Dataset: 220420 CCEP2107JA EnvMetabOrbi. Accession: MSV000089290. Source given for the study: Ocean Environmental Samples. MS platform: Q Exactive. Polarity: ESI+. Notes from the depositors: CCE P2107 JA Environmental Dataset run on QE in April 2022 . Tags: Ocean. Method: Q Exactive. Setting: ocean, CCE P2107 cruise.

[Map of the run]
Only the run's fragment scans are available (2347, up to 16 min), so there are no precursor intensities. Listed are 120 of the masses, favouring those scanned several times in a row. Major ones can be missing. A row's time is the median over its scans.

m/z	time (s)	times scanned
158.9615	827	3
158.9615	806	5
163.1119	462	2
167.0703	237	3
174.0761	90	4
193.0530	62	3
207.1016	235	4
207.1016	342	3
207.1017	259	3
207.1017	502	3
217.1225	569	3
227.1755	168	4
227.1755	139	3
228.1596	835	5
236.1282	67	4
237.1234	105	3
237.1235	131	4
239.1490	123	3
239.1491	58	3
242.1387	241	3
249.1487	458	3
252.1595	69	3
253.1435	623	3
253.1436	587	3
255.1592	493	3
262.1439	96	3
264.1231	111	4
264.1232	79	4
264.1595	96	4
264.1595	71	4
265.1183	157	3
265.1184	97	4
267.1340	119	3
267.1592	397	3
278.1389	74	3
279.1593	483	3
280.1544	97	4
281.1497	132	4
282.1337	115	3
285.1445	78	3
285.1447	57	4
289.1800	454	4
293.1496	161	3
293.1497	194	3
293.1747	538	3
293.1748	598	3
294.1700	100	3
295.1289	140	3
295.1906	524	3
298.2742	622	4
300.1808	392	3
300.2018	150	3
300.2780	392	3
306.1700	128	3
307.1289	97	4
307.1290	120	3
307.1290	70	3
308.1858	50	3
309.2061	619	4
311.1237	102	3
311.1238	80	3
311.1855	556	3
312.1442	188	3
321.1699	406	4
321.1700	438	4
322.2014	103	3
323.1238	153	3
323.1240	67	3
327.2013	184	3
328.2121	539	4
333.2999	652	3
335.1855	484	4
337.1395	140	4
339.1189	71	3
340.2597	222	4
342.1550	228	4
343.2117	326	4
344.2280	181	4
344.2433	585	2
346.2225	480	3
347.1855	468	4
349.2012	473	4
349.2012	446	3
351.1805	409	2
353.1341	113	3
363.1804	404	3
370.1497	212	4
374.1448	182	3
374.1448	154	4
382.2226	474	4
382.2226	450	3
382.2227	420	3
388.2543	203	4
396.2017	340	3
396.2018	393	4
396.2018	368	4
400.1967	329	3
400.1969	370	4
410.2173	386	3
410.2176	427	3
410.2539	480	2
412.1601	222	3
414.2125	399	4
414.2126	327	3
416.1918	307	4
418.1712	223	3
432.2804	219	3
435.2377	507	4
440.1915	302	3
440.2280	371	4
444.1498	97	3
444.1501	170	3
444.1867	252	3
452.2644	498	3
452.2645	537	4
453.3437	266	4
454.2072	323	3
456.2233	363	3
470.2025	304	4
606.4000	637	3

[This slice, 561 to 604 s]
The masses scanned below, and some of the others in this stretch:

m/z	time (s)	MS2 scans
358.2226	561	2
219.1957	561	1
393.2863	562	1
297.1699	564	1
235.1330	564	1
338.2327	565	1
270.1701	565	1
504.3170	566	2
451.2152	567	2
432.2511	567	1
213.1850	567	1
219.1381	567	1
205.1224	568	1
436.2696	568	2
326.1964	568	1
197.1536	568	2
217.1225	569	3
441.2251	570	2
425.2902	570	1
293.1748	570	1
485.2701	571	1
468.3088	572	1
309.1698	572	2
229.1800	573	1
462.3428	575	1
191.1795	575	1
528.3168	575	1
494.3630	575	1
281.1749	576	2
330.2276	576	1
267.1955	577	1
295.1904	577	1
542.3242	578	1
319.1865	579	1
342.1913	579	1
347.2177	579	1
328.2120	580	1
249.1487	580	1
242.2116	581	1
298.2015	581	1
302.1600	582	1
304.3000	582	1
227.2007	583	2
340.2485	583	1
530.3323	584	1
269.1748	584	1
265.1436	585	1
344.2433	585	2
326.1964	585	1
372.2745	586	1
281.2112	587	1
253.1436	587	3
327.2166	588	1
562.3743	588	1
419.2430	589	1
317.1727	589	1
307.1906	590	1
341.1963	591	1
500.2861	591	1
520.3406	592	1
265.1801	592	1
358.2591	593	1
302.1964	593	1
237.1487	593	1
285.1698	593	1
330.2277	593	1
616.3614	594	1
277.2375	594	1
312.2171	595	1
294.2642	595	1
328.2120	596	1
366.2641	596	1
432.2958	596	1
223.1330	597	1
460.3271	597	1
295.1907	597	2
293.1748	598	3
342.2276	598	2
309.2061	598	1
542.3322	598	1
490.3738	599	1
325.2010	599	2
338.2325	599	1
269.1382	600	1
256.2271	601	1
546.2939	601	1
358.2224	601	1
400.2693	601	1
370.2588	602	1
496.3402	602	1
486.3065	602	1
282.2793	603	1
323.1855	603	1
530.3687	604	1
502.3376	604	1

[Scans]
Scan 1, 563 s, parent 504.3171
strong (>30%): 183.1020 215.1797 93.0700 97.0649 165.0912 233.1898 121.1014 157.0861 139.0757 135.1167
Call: Best ion formula, uncertain: C25H46NO9+. Estimated probability 0.57.
Peak assignments: 233.1898 C16H25O+; 215.1797 C16H23+; 183.1020 C10H15O3+; 165.0912 C10H13O2+; 157.0861 C8H13O3+; 139.0757 C8H11O2+; 135.1167 C10H15+; 121.1014 C9H13+; 97.0649 C6H9O+; 93.0700 C7H9+

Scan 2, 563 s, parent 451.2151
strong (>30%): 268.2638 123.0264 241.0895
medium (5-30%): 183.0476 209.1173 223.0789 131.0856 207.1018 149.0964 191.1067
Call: Best ion formula, uncertain: C24H35O6S+. Estimated probability 0.56.
Peak assignments: 241.0895 C12H17O3S+; 223.0789 C12H15O2S+; 209.1173 C12H17O3+; 207.1018 C12H15O3+; 191.1067 C12H15O2+; 183.0476 C9H11O2S+; 149.0964 C10H13O+; 131.0856 C10H11+; 123.0264 C7H7S+

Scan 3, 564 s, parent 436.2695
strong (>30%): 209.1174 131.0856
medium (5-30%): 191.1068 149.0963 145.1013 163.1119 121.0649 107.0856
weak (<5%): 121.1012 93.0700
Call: C24H38NO6+; most likely C24H34O6 as [M+NH4]+. No structure assigned. Estimated probability 0.99.
Peak assignments: 209.1174 C12H17O3+; 191.1068 C12H15O2+; 163.1119 C11H15O+; 149.0963 C10H13O+; 145.1013 C11H13+; 131.0856 C10H11+; 121.1012 C9H13+; 121.0649 C8H9O+; 107.0856 C8H11+; 93.0700 C7H9+

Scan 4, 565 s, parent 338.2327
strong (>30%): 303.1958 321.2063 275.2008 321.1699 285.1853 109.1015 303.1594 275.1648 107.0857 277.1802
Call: C19H32NO4+; most likely C19H28O4 as [M+NH4]+. No structure assigned. Estimated probability 0.96.
Peak assignments: 321.2063 C19H29O4+ (NH3 lost); 303.1958 C19H27O3+ (H2O + NH3 lost); 285.1853 C19H25O2+ (2 H2O + NH3 lost); 277.1802 C17H25O3+ (C2H7NO lost); 275.2008 C18H27O2+ (CH5NO2 lost); 275.1648 C17H23O3+; 109.1015 C8H13+; 107.0857 C8H11+

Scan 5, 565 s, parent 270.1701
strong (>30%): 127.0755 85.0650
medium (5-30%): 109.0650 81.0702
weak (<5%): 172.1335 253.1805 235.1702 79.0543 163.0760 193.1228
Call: The ion is best explained as C14H24NO4+.
Peak assignments: 172.1335 C9H18NO2+ (C5H6O2 lost); 127.0755 C7H11O2+; 109.0650 C7H9O+; 85.0650 C5H9O+; 81.0702 C6H9+

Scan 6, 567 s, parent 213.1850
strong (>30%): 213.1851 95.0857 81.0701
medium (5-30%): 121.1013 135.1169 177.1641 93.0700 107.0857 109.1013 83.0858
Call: C13H25O2+; most likely C13H24O2 as [M+H]+. No structure assigned. Estimated probability 0.88.
Peak assignments: 213.1851 C13H25O2+ (precursor); 177.1641 C13H21+ (2 H2O lost); 135.1169 C10H15+; 109.1013 C8H13+; 107.0857 C8H11+; 95.0857 C7H11+; 93.0700 C7H9+; 83.0858 C6H11+; 81.0701 C6H9+

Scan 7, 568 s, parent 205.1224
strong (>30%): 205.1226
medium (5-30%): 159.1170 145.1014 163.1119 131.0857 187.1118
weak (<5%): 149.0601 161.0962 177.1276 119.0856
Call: Ion formula C13H17O2+; adduct and structure open. Estimated probability 1.00.
Peak assignments: 205.1226 C13H17O2+ (precursor); 187.1118 C13H15O+ (H2O lost); 177.1276 C12H17O+ (CO lost); 163.1119 C11H15O+ (C2H2O lost); 161.0962 C11H13O+ (C2H4O lost); 159.1170 C12H15+ (CH2O2 lost); 149.0601 C9H9O2+ (C4H8 lost); 145.1014 C11H13+ (C2H4O2 lost); 131.0857 C10H11+ (C3H6O2 lost); 119.0856 C9H11+ (C4H6O2 lost)

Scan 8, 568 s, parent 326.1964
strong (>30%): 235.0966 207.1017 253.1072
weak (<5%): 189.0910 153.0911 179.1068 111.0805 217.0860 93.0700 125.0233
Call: C17H28NO5+; most likely C17H24O5 as [M+NH4]+. No structure assigned. Estimated probability 0.88.
Peak assignments: 253.1072 C13H17O5+ (C4H11N lost); 207.1017 C12H15O3+

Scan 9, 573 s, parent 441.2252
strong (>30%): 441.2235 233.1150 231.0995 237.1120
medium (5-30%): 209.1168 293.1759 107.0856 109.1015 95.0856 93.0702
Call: Comes out with scan 3, and together they fit one molecule, C24H34O6, as [M+NH4]+ there and [M+Na]+ here. That would make the ion C24H34NaO6+.
Peak assignments: 441.2235 C24H34NaO6+ (precursor); 293.1759 C17H25O4+; 237.1120 C13H17O4+; 233.1150 C12H18NaO3+; 231.0995 C12H16NaO3+; 209.1168 C12H17O3+; 109.1015 C8H13+; 107.0856 C8H11+; 95.0856 C7H11+; 93.0702 C7H9+

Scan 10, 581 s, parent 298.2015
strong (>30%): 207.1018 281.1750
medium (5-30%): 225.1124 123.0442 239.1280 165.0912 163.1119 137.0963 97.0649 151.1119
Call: C16H28NO4+; most likely C16H24O4 as [M+NH4]+. No structure assigned. Estimated probability 0.99.
Peak assignments: 281.1750 C16H25O4+ (NH3 lost); 239.1280 C13H19O4+ (C3H9N lost); 225.1124 C12H17O4+ (C4H11N lost); 165.0912 C10H13O2+; 163.1119 C11H15O+; 151.1119 C10H15O+; 137.0963 C9H13O+; 123.0442 C7H7O2+; 97.0649 C6H9O+

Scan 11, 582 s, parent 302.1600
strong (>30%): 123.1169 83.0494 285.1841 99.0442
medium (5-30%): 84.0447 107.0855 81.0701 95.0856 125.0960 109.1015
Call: Best ion formula, uncertain: C14H24NO6+. Estimated probability 0.84.
Peak assignments: 125.0960 C8H13O+; 123.1169 C9H15+; 109.1015 C8H13+; 107.0855 C8H11+; 99.0442 C5H7O2+; 95.0856 C7H11+; 83.0494 C5H7O+; 81.0701 C6H9+

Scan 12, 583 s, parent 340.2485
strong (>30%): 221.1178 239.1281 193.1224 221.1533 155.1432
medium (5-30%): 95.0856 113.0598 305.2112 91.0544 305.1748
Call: Best ion formula, uncertain: C19H34NO4+. Estimated probability 0.81.
Peak assignments: 305.2112 C19H29O3+ (H2O + NH3 lost); 239.1281 C13H19O4+; 221.1533 C14H21O2+; 193.1224 C12H17O2+; 155.1432 C10H19O+; 113.0598 C6H9O2+; 95.0856 C7H11+; 91.0544 C7H7+

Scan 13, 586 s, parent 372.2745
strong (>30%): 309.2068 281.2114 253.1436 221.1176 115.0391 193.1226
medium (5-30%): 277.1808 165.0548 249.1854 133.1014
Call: C20H38NO5+; most likely C20H34O5 as [M+NH4]+. No structure assigned. Estimated probability 0.90.
Peak assignments: 309.2068 C18H29O4+; 281.2114 C17H29O3+ (C3H9NO2 lost); 277.1808 C17H25O3+; 193.1226 C12H17O2+; 165.0548 C9H9O3+; 133.1014 C10H13+; 115.0391 C5H7O3+

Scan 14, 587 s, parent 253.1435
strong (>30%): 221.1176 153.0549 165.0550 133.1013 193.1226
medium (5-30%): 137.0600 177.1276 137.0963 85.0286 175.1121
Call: C14H21O4+; most likely C14H20O4 as [M+H]+. No structure assigned. Estimated probability 0.88.
Peak assignments: 221.1176 C13H17O3+ (CH4O lost); 193.1226 C12H17O2+ (C2H4O2 lost); 177.1276 C12H17O+ (C2H4O3 lost); 175.1121 C12H15O+ (C2H6O3 lost); 165.0550 C9H9O3+ (C5H12O lost); 153.0549 C8H9O3+; 137.0963 C9H13O+; 137.0600 C8H9O2+; 133.1013 C10H13+; 85.0286 C4H5O2+

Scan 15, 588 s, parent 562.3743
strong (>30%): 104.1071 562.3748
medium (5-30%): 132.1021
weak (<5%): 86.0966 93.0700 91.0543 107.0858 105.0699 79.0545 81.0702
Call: Best ion formula, uncertain: C32H52NO7+. Estimated probability 0.85. Likely class: Glycerolipids.
Peak assignments: 562.3748 C32H52NO7+ (precursor); 132.1021 C6H14NO2+; 104.1071 C5H14NO+

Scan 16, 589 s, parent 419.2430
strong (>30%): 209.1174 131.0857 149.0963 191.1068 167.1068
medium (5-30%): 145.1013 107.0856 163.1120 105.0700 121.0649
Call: C24H35O6+; most likely C24H34O6 as [M+H]+. No structure assigned. Estimated probability 0.85.
Peak assignments: 209.1174 C12H17O3+; 191.1068 C12H15O2+; 167.1068 C10H15O2+; 163.1120 C11H15O+; 149.0963 C10H13O+; 145.1013 C11H13+; 131.0857 C10H11+; 121.0649 C8H9O+; 107.0856 C8H11+; 105.0700 C8H9+

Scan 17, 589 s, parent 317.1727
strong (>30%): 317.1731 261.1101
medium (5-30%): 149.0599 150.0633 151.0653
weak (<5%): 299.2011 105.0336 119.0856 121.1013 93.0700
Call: Best ion formula, uncertain: C17H26NaO4+. Estimated probability 0.55.
Peak assignments: 317.1731 C17H26NaO4+ (precursor); 261.1101 C13H18NaO4+ (C4H8 lost); 149.0599 C9H9O2+; 121.1013 C9H13+; 119.0856 C9H11+; 105.0336 C7H5O+; 93.0700 C7H9+

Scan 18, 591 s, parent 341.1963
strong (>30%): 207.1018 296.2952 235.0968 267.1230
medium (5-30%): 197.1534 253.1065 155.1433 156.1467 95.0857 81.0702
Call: C18H29O6+; most likely C18H28O6 as [M+H]+. No structure assigned. This scan alone may not settle the call. Estimated probability 0.84.
Peak assignments: 267.1230 C14H19O5+ (C4H10O lost); 253.1065 C13H17O5+ (C5H12O lost); 207.1018 C12H15O3+; 197.1534 C12H21O2+; 155.1433 C10H19O+; 95.0857 C7H11+; 81.0702 C6H9+

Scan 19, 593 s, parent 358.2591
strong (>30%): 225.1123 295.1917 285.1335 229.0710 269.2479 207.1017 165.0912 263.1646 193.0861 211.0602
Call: C19H36NO5+; most likely C19H32O5 as [M+NH4]+. No structure assigned. This scan alone may not settle the call. Estimated probability 0.92.
Peak assignments: 269.2479 C17H33O2+ (C2H3NO3 lost); 263.1646 C16H23O3+; 193.0861 C11H13O3+; 165.0912 C10H13O2+

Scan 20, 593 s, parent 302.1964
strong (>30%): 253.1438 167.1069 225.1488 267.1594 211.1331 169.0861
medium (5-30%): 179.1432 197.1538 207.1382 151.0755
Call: Ion formula C15H28NO5+; adduct and structure open. Estimated probability 1.00.
Peak assignments: 267.1594 C15H23O4+ (H2O + NH3 lost); 253.1438 C14H21O4+; 225.1488 C13H21O3+ (C2H7NO2 lost); 211.1331 C12H19O3+ (C3H9NO2 lost); 207.1382 C13H19O2+; 197.1538 C12H21O2+; 179.1432 C12H19O+; 169.0861 C9H13O3+; 167.1069 C10H15O2+; 151.0755 C9H11O2+

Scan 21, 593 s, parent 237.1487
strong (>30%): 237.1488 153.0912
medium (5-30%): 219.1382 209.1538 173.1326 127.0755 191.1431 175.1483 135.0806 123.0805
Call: C14H21O3+; most likely C14H20O3 as [M+H]+. No structure assigned. Estimated probability 0.71.
Peak assignments: 237.1488 C14H21O3+ (precursor); 219.1382 C14H19O2+ (H2O lost); 209.1538 C13H21O2+ (CO lost); 191.1431 C13H19O+ (CH2O2 lost); 175.1483 C13H19+ (CH2O3 lost); 173.1326 C13H17+ (CH2O2 + H2O lost); 153.0912 C9H13O2+ (C5H8O lost); 135.0806 C9H11O+; 127.0755 C7H11O2+; 123.0805 C8H11O+

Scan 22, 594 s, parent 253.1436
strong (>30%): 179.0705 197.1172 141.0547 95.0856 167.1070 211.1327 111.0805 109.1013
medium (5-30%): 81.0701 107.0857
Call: Ion formula C14H21O4+; adduct and structure open. Estimated probability 0.97.
Peak assignments: 211.1327 C12H19O3+ (C2H2O lost); 197.1172 C11H17O3+ (C3H4O lost); 179.0705 C10H11O3+ (C4H10O lost); 167.1070 C10H15O2+ (C4H6O2 lost); 141.0547 C7H9O3+; 111.0805 C7H11O+; 109.1013 C8H13+; 107.0857 C8H11+; 95.0856 C7H11+; 81.0701 C6H9+

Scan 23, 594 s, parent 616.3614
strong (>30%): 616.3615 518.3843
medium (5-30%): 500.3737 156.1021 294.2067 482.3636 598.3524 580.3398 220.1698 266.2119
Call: Mass differences fit 2 H2O to 580.3398, H3PO4 to 518.3843. Low-mass fragments fit 156.1021 C8H14NO2+. Formula candidates: C33H55KNO7+ 0.29.

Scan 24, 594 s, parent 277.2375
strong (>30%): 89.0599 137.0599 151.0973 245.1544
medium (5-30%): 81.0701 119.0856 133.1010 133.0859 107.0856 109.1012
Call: Tentatively 2-[2-(2-nonoxyethoxy)ethoxy]ethanol, CCCCCCCCCOCCOCCOCCO or a related isomer (C15H32O4, [M+H]+). Estimated probability 0.51.
Structure candidates for C15H32O4 [M+H]+, most likely first: 2-[2-(2-nonoxyethoxy)ethoxy]ethanol, CCCCCCCCCOCCOCCOCCO, p=0.25; none of these, p=0.75
Peak assignments: 151.0973 C6H15O4+; 133.1010 C10H13+; 119.0856 C9H11+; 109.1012 C8H13+; 107.0856 C8H11+; 81.0701 C6H9+

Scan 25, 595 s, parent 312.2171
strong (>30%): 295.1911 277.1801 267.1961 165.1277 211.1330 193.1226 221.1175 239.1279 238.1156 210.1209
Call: Ion formula C17H30NO4+; adduct and structure open. Estimated probability 1.00.
Peak assignments: 295.1911 C17H27O4+ (NH3 lost); 277.1801 C17H25O3+ (H2O + NH3 lost); 267.1961 C16H27O3+ (CH3NO lost); 239.1279 C13H19O4+ (C4H11N lost); 211.1330 C12H19O3+; 193.1226 C12H17O2+; 165.1277 C11H17O+

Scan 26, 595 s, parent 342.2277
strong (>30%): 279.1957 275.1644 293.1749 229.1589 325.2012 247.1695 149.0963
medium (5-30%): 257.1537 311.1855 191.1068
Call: C18H32NO5+; most likely C18H28O5 as [M+NH4]+. No structure assigned. Estimated probability 0.99.
Peak assignments: 325.2012 C18H29O5+ (NH3 lost); 311.1855 C17H27O5+ (CH5N lost); 293.1749 C17H25O4+; 279.1957 C17H27O3+ (CH5NO2 lost); 275.1644 C17H23O3+; 257.1537 C17H21O2+; 247.1695 C16H23O2+; 229.1589 C16H21O+; 149.0963 C10H13O+

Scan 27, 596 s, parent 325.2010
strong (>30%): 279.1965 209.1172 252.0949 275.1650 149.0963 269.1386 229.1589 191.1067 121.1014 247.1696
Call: Appears at about the same time as scan 26, and together they fit one molecule, C18H28O5, as [M+NH4]+ there and [M+H]+ here. So this ion is probably C18H29O5+.
Peak assignments: 279.1965 C17H27O3+ (CH2O2 lost); 275.1650 C17H23O3+; 269.1386 C14H21O5+ (C4H8 lost); 247.1696 C16H23O2+ (C2H6O3 lost); 229.1589 C16H21O+; 209.1172 C12H17O3+; 191.1067 C12H15O2+; 149.0963 C10H13O+; 121.1014 C9H13+

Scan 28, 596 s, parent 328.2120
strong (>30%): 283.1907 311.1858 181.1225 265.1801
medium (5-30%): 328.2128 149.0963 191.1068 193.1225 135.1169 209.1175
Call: C17H30NO5+; most likely C17H26O5 as [M+NH4]+. No structure assigned. Estimated probability 0.93.
Peak assignments: 328.2128 C17H30NO5+ (precursor); 311.1858 C17H27O5+ (NH3 lost); 283.1907 C16H27O4+ (CH3NO lost); 265.1801 C16H25O3+ (CH5NO2 lost); 209.1175 C12H17O3+; 193.1225 C12H17O2+; 181.1225 C11H17O2+; 149.0963 C10H13O+; 135.1169 C10H15+

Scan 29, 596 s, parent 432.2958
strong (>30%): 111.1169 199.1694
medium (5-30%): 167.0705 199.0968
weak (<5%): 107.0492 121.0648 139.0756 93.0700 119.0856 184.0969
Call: C22H42NO7+; most likely C22H38O7 as [M+NH4]+. No structure assigned. Estimated probability 0.96.
Peak assignments: 199.1694 C12H23O2+; 199.0968 C10H15O4+; 167.0705 C9H11O3+; 111.1169 C8H15+

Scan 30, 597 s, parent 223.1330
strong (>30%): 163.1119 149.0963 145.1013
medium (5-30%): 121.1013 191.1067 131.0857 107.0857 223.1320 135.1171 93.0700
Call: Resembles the [M+H]+ spectrum of Methyl jasmonate (CCC=CCC1C(=O)CCC1CC(=O)OC, m/z 225.1485); the precursor differs by -H2. Formula C13H18O3, [M+H]+. Treat the relationship as a lead only.
Peak assignments: 223.1320 C13H19O3+ (precursor); 191.1067 C12H15O2+ (CH4O lost); 163.1119 C11H15O+ (C2H4O2 lost); 149.0963 C10H13O+ (C3H6O2 lost); 145.1013 C11H13+ (C2H6O3 lost); 131.0857 C10H11+ (C3H8O3 lost); 121.1013 C9H13+; 107.0857 C8H11+; 93.0700 C7H9+

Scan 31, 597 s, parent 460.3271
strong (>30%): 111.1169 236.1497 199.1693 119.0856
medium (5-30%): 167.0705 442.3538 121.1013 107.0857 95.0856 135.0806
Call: Best ion formula, uncertain: C24H46NO7+. Estimated probability 0.86.
Peak assignments: 236.1497 C10H22NO5+; 199.1693 C12H23O2+; 167.0705 C9H11O3+; 135.0806 C9H11O+; 121.1013 C9H13+; 119.0856 C9H11+; 111.1169 C8H15+; 107.0857 C8H11+; 95.0856 C7H11+

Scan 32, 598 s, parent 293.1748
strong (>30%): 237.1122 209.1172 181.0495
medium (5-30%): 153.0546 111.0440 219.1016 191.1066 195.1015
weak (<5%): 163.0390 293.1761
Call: Comes out with scan 28, and together they fit one molecule, C17H26O5, as [M+NH4]+ there and [M+H-H2O]+ here. The ion is then C17H25O4+.
Peak assignments: 293.1761 C17H25O4+ (precursor); 237.1122 C13H17O4+ (C4H8 lost); 219.1016 C13H15O3+ (C4H10O lost); 209.1172 C12H17O3+ (C5H8O lost); 195.1015 C11H15O3+ (C6H10O lost); 191.1066 C12H15O2+; 181.0495 C9H9O4+; 163.0390 C9H7O3+; 153.0546 C8H9O3+; 111.0440 C6H7O2+

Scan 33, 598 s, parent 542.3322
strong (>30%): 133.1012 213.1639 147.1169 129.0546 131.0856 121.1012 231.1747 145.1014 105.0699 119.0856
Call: C28H48NO9+; most likely C28H44O9 as [M+NH4]+. No structure assigned. Estimated probability 0.90.
Peak assignments: 231.1747 C16H23O+; 213.1639 C16H21+; 147.1169 C11H15+; 145.1014 C11H13+; 133.1012 C10H13+; 131.0856 C10H11+; 129.0546 C6H9O3+; 121.1012 C9H13+; 119.0856 C9H11+; 105.0699 C8H9+

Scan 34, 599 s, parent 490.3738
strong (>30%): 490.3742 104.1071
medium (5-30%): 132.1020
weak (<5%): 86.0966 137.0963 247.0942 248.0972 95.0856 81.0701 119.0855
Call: [M+H]+ of C26H51NO7; probably LDGCC 16:0, CCCCCCCCCCCCCCCC(=O)OCC(O)COC(OCC[N+](C)(C)C)C(=O)[O-] or a near isomer. Estimated probability 0.83.
Peak assignments: 490.3742 C26H52NO7+ (precursor); 132.1020 C6H14NO2+; 104.1071 C5H14NO+

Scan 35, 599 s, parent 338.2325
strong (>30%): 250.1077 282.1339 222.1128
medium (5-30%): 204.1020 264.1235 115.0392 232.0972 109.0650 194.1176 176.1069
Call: Best ion formula, uncertain: C19H32NO4+. This scan alone may not settle the call. Some main peaks are unassigned, so the spectrum may be mixed.

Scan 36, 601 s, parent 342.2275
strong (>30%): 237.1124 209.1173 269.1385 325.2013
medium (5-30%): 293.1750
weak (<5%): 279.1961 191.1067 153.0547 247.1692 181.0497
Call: C18H32NO5+; most likely C18H28O5 as [M+NH4]+. No structure assigned. Estimated probability 0.95.
Peak assignments: 325.2013 C18H29O5+ (NH3 lost); 293.1750 C17H25O4+; 279.1961 C17H27O3+ (CH5NO2 lost); 269.1385 C14H21O5+ (C4H11N lost); 209.1173 C12H17O3+

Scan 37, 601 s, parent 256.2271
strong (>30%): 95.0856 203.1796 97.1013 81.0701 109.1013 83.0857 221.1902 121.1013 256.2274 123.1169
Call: Ion formula C15H30NO2+; adduct and structure open. Estimated probability 0.99.
Peak assignments: 256.2274 C15H30NO2+ (precursor); 221.1902 C15H25O+ (H2O + NH3 lost); 203.1796 C15H23+ (2 H2O + NH3 lost); 123.1169 C9H15+; 121.1013 C9H13+; 109.1013 C8H13+; 97.1013 C7H13+; 95.0856 C7H11+; 83.0857 C6H11+; 81.0701 C6H9+

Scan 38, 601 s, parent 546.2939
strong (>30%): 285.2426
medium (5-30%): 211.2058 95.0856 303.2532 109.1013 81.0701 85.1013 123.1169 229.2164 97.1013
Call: Tentatively the lipid SQMG 14:0 (C23H44O11S, [M+NH4]+). Estimated probability 0.67.
Peak assignments: 303.2532 C17H35O4+; 285.2426 C17H33O3+; 229.2164 C14H29O2+; 211.2058 C14H27O+; 123.1169 C9H15+; 109.1013 C8H13+; 97.1013 C7H13+; 95.0856 C7H11+; 85.1013 C6H13+; 81.0701 C6H9+

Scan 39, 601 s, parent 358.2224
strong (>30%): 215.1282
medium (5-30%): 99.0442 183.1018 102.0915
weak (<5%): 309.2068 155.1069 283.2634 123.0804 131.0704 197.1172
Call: C18H32NO6+; most likely C18H28O6 as [M+NH4]+. No structure assigned. This scan alone may not settle the call. Estimated probability 0.82.
Peak assignments: 215.1282 C11H19O4+; 183.1018 C10H15O3+; 99.0442 C5H7O2+

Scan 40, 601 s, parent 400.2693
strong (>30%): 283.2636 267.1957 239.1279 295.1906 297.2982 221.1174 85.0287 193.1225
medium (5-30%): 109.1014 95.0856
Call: Best ion formula, uncertain: C21H38NO6+. Estimated probability 0.59.
Peak assignments: 295.1906 C17H27O4+; 283.2636 C18H35O2+; 267.1957 C16H27O3+; 239.1279 C13H19O4+; 193.1225 C12H17O2+; 109.1014 C8H13+; 95.0856 C7H11+; 85.0287 C4H5O2+

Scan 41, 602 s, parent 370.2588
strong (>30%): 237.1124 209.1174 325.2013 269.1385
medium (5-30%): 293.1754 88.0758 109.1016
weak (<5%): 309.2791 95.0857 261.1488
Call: Best ion formula, uncertain: C20H36NO5+. Estimated probability 0.58.
Peak assignments: 325.2013 C18H29O5+ (C2H7N lost); 293.1754 C17H25O4+; 269.1385 C14H21O5+; 209.1174 C12H17O3+; 109.1016 C8H13+; 95.0857 C7H11+

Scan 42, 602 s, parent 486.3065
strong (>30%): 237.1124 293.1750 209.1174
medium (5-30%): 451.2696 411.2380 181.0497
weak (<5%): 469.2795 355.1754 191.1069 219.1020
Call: C25H44NO8+; most likely C25H40O8 as [M+NH4]+. No structure assigned. Estimated probability 0.97.
Peak assignments: 469.2795 C25H41O8+ (NH3 lost); 451.2696 C25H39O7+ (H2O + NH3 lost); 411.2380 C22H35O7+ (C3H9NO lost); 355.1754 C18H27O7+; 293.1750 C17H25O4+; 237.1124 C13H17O4+; 209.1174 C12H17O3+; 181.0497 C9H9O4+

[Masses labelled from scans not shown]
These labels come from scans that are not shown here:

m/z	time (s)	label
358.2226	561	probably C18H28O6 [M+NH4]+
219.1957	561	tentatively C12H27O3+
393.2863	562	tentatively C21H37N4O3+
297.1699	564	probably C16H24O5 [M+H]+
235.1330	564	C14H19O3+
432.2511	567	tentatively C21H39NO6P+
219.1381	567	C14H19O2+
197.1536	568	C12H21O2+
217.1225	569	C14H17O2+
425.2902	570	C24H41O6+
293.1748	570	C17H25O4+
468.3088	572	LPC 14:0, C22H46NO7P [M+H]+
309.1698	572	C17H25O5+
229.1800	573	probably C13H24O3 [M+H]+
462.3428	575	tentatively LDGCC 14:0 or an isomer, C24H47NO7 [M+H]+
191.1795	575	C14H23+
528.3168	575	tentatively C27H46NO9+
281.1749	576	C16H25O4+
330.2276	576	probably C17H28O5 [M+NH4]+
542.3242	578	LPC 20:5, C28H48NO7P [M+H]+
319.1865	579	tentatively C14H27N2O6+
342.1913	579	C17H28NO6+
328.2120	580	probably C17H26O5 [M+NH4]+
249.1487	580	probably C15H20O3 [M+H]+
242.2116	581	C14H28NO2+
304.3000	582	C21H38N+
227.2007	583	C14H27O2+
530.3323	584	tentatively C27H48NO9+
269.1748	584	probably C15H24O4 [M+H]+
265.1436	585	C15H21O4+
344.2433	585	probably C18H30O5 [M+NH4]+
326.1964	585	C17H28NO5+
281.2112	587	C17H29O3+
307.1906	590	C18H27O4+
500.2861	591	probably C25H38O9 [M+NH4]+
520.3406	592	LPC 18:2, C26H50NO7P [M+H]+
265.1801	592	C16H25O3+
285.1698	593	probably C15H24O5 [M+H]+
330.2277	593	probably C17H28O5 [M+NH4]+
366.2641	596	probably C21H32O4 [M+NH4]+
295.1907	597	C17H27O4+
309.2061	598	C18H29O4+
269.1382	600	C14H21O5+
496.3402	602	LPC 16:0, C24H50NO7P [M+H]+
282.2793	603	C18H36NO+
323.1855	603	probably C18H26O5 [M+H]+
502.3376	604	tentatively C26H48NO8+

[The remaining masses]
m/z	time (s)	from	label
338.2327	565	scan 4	probably C19H28O4 [M+NH4]+
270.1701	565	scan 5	C14H24NO4+
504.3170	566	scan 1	tentatively C25H46NO9+
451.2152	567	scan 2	tentatively C24H35O6S+
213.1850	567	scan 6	probably C13H24O2 [M+H]+
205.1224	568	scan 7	C13H17O2+
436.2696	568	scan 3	probably C24H34O6 [M+NH4]+
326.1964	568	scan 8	probably C17H24O5 [M+NH4]+
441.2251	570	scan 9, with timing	probably [M+Na]+ of the molecule that gives 436.2696 (C24H34O6)
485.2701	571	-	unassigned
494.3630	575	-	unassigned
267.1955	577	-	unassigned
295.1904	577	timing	probably [M+H-H2O]+ of the molecule that gives 330.2276 (C17H28O5)
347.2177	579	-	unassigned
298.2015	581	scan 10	probably C16H24O4 [M+NH4]+
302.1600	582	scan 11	tentatively C14H24NO6+
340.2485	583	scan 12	tentatively C19H34NO4+
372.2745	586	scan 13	probably C20H34O5 [M+NH4]+
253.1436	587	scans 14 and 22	probably C14H20O4 [M+H]+
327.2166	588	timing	probably [M+H]+ of the molecule that gives 344.2433 (C18H30O5)
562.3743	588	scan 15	tentatively C32H52NO7+
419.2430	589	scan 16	probably C24H34O6 [M+H]+
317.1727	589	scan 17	tentatively C17H26NaO4+
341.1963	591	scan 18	probably C18H28O6 [M+H]+
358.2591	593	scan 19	probably C19H32O5 [M+NH4]+
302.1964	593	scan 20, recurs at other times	C15H28NO5+ (perhaps background, or a peak's tail)
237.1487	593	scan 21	probably C14H20O3 [M+H]+
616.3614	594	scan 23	unassigned
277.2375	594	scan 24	tentatively 2-[2-(2-nonoxyethoxy)ethoxy]ethanol or an isomer, C15H32O4 [M+H]+, usually a lab contaminant
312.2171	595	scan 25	C17H30NO4+
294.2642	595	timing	probably [M+NH4]+ of the molecule that gives 277.2375 (tentatively 2-[2-(2-nonoxyethoxy)ethoxy]ethanol or an isomer), usually a lab contaminant
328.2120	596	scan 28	probably C17H26O5 [M+NH4]+
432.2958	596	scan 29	probably C22H38O7 [M+NH4]+
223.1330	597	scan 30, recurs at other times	probably C13H18O3 [M+H]+ (perhaps background, or a peak's tail)
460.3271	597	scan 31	tentatively C24H46NO7+
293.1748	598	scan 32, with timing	probably [M+H-H2O]+ of the molecule that gives 328.2120 (C17H26O5)
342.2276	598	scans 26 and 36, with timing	probably [M+NH4]+ of the molecule that gives 325.2010 (C18H28O5)
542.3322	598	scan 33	probably C28H44O9 [M+NH4]+
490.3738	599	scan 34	likely LDGCC 16:0 or an isomer, C26H51NO7 [M+H]+
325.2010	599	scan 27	probably C18H28O5 [M+H]+
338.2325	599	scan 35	tentatively C19H32NO4+ (the spectrum may be mixed)
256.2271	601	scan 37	C15H30NO2+
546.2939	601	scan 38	tentatively SQMG 14:0, C23H44O11S [M+NH4]+
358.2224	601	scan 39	probably C18H28O6 [M+NH4]+
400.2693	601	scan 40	tentatively C21H38NO6+
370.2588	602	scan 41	tentatively C20H36NO5+
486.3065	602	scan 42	probably C25H40O8 [M+NH4]+
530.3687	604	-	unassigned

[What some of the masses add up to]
- At 568 s, 2 masses probably come from one molecule, C24H34O6: 436.2696 [M+NH4]+ and 441.2251 [M+Na]+.
- At 576 s, 2 masses probably come from one molecule, C17H28O5: 330.2276 [M+NH4]+ and 295.1904 [M+H-H2O]+.
- At 585 s, 2 masses probably come from one molecule, C18H30O5: 344.2433 [M+NH4]+ and 327.2166 [M+H]+.
- At 594 s, 2 masses probably come from one molecule, tentatively 2-[2-(2-nonoxyethoxy)ethoxy]ethanol or an isomer (C15H32O4), usually a lab contaminant: 277.2375 [M+H]+ and 294.2642 [M+NH4]+.
- At 596 s, 2 masses probably come from one molecule, C17H26O5: 328.2120 [M+NH4]+ and 293.1748 [M+H-H2O]+.
- At 599 s, 2 masses probably come from one molecule, C18H28O5: 325.2010 [M+H]+ and 342.2276 [M+NH4]+.